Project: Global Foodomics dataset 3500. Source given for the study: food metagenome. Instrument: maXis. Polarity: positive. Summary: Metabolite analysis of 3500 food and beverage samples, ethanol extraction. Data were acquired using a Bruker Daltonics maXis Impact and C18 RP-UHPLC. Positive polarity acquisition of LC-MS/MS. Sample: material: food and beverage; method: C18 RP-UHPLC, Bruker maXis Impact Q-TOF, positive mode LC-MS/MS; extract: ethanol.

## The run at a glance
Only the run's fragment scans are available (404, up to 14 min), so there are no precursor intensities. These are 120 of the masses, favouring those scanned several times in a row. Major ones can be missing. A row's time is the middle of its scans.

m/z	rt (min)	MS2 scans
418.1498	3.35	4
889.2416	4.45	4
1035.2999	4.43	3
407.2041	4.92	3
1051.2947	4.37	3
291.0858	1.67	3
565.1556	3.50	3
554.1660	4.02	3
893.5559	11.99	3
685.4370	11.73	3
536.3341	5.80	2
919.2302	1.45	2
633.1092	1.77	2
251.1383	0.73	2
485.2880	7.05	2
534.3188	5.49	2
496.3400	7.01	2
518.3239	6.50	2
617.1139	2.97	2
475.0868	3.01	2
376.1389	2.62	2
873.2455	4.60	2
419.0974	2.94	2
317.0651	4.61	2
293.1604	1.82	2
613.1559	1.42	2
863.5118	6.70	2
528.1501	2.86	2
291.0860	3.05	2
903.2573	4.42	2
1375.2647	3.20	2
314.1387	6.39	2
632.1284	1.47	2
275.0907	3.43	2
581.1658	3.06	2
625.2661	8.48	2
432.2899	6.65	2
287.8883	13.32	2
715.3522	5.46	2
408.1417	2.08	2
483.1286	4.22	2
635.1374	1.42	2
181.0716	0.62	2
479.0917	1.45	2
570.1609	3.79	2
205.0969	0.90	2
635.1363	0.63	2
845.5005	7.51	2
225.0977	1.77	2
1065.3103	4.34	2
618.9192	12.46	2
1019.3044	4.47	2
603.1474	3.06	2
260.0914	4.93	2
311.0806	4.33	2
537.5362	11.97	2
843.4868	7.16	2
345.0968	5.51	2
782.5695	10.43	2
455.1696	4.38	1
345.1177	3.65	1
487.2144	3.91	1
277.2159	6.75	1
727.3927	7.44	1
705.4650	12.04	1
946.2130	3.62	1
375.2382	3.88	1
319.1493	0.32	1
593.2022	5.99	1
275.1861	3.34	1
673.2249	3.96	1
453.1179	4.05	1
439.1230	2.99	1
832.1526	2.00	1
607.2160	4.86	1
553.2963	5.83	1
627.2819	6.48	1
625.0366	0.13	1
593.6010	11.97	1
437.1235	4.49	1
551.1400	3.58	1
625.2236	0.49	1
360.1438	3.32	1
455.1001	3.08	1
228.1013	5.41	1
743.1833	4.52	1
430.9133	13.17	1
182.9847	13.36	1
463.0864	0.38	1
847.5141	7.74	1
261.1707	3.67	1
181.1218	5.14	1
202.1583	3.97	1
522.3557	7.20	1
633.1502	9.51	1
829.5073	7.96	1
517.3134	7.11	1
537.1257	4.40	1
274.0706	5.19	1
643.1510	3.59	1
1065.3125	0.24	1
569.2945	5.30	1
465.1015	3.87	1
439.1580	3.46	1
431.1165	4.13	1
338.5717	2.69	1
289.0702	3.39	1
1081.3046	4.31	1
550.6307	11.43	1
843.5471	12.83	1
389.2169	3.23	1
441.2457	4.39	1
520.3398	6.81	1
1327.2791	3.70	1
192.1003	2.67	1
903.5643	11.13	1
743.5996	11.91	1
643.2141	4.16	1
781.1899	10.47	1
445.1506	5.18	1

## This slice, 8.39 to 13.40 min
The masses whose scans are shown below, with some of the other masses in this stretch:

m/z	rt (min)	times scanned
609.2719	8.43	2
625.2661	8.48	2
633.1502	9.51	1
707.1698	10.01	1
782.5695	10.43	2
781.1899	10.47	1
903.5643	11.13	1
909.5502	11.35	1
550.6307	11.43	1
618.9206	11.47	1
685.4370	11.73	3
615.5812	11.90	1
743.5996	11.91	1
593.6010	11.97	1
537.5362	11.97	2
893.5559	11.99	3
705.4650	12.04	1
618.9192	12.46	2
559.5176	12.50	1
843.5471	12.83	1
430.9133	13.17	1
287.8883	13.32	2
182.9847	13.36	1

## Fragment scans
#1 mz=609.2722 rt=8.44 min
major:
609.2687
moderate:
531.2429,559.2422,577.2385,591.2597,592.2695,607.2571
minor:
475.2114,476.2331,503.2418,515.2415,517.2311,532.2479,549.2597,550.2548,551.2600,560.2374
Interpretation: Best ion formula, uncertain: C35H37N4O6+. This scan alone may not settle the call.
Peak formulas, by exact mass:
476.2331 C31H30N3O2+
517.2311 C30H33N2O6+ loss of C5H4N2
549.2597 C34H35N3O4+•
560.2374 C34H32N4O4+•
577.2385 C34H33N4O5+ loss of CH4O
591.2597 C35H35N4O5+ loss of H2O
592.2695 C35H36N4O5+•
609.2687 precursor

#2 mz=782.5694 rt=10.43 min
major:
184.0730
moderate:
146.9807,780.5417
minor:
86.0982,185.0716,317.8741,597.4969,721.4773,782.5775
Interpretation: Best ion formula, uncertain: C44H81NO8P+. Likely class: Glycerophospholipids.
Peak formulas, by exact mass:
184.0730 C5H15NO4P+

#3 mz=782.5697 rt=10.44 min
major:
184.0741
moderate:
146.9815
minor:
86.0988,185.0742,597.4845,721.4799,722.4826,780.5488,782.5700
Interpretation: Best ion formula, uncertain: C44H81NO8P+. Likely class: Glycerophospholipids.

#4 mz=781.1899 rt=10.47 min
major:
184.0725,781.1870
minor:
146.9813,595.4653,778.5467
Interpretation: Reads as siloxane background ion. This scan alone may not settle the call.

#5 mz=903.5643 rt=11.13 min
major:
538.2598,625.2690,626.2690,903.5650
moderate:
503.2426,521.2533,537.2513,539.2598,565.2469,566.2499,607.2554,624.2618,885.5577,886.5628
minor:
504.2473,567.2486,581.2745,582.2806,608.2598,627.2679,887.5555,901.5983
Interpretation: Best ion formula, uncertain: C55H75N4O7+. The call may need more than this one scan.
Peak formulas, by exact mass:
537.2513 C32H33N4O4+
565.2469 C33H33N4O5+
566.2499 C35H36NO6+
581.2745 C34H37N4O5+
582.2806 C36H40NO6+
607.2554 C35H35N4O6+
608.2598 C37H38NO7+
626.2690 C35H38N4O7+•
886.5628 C55H74N4O6+•
903.5650 precursor

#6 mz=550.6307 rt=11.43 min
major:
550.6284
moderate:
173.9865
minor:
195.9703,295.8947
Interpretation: Reads as inorganic or metal-containing ion.

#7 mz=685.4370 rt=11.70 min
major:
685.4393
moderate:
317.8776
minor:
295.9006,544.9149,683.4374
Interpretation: Composition C42H63NaO4P+; not identified further. Another ion of the same compound would help confirm this.

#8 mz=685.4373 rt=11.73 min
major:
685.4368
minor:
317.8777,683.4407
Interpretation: Best ion formula, uncertain: C42H63NaO4P+. Another ion of the same compound would help confirm this.

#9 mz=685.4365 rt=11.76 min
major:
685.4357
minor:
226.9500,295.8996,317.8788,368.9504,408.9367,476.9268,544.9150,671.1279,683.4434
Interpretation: Best ion formula, uncertain: C42H63NaO4P+. Another ion of the same compound would help confirm this.

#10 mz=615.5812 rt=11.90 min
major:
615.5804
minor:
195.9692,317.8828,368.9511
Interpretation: Composition C38H76N2NaO2+; not identified further. Another ion of the same compound would help confirm this.

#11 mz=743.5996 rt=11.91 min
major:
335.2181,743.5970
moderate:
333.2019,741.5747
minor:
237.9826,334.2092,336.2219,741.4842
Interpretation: Best ion formula, uncertain: C48H80NaO4+.
Peak formulas, by exact mass:
333.2019 C18H30NaO4+
335.2181 C18H32NaO4+
743.5970 precursor

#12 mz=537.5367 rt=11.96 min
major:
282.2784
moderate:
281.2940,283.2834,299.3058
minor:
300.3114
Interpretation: [M+H]+ of C34H68N2O2; a weak lead is N-[2-(hexadecanoylamino)ethyl]hexadecanamide, CCCCCCCCCCCCCCCC(=O)NCCNC(=O)CCCCCCCCCCCCCCC or something close to it. Likely class: Fatty Acyls.
Peak formulas, by exact mass:
281.2940 C18H37N2+
282.2784 C18H36NO+
299.3058 C18H39N2O+

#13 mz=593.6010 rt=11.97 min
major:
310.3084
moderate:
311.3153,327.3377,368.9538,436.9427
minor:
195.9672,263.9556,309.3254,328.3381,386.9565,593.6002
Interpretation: Likely CCCCCCCCCCCCCCCCCC(=O)NCCNC(=O)CCCCCCCCCCCCCCCCC or a close isomer (C38H76N2O2, [M+H]+). Likely class: Fatty Acyls.
Peak formulas, by exact mass:
309.3254 C20H41N2+
310.3084 C20H40NO+
327.3377 C20H43N2O+
593.6002 precursor

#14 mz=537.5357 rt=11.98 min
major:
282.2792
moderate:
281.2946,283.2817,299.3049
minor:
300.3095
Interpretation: [M+H]+ of C34H68N2O2; a weak lead is N-[2-(hexadecanoylamino)ethyl]hexadecanamide, CCCCCCCCCCCCCCCC(=O)NCCNC(=O)CCCCCCCCCCCCCCC or something close to it. Likely class: Fatty Acyls.
Peak formulas, by exact mass:
281.2946 C18H37N2+
282.2792 C18H36NO+
299.3049 C18H39N2O+

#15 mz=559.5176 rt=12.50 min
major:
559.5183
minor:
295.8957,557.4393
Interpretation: Reads as inorganic or metal-containing ion. This scan alone may not settle the call.

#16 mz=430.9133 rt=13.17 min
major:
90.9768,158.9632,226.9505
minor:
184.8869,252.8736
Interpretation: Reads as salt cluster ion.

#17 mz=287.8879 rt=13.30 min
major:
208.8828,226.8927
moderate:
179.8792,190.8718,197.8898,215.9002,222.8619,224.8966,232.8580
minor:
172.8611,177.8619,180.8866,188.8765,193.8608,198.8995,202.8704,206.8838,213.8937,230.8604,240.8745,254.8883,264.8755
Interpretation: Reads as inorganic or metal-containing ion.

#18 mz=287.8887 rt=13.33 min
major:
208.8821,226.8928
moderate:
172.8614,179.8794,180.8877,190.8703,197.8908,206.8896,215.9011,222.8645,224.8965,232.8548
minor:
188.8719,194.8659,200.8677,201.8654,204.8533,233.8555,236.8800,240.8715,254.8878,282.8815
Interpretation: Reads as inorganic or metal-containing ion.

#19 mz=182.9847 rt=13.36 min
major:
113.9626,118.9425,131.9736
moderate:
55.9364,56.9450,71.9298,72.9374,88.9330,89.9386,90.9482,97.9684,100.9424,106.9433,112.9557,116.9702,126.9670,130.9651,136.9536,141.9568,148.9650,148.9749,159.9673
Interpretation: Reads as inorganic or metal-containing ion.

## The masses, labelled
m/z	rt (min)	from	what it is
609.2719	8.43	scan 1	tentatively C35H37N4O6+
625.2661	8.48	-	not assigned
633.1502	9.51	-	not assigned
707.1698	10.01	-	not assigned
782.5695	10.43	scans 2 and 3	tentatively C44H81NO8P+
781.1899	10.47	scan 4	probably a siloxane background ion
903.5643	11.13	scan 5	tentatively C55H75N4O7+
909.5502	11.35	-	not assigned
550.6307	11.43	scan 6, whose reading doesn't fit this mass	not assigned
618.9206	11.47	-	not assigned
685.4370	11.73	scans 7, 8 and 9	probably C42H63NaO4P+
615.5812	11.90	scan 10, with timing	probably [M+Na]+ of the molecule that gives 593.6010 (C38H76N2O2), usually a lab contaminant
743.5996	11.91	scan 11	tentatively C48H80NaO4+
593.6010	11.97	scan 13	likely CCCCCCCCCCCCCCCCCC(=O)NCCNC(=O)CCCCCCCCCCCCCCCCC or an isomer, C38H76N2O2 [M+H]+, usually a lab contaminant
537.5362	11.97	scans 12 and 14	tentatively N-[2-(hexadecanoylamino)ethyl]hexadecanamide or an isomer, C34H68N2O2 [M+H]+, usually a lab contaminant
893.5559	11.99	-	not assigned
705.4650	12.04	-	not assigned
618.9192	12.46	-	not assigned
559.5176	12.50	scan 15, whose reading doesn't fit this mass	not assigned
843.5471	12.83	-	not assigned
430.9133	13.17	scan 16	probably a salt cluster ion
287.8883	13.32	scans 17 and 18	probably an inorganic or metal-containing ion
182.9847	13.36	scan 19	probably an inorganic or metal-containing ion

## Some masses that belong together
- At 11.97 min, 2 masses probably come from one molecule, likely CCCCCCCCCCCCCCCCCC(=O)NCCNC(=O)CCCCCCCCCCCCCCCCC or an isomer (C38H76N2O2), usually a lab contaminant: 593.6010 [M+H]+ and 615.5812 [M+Na]+.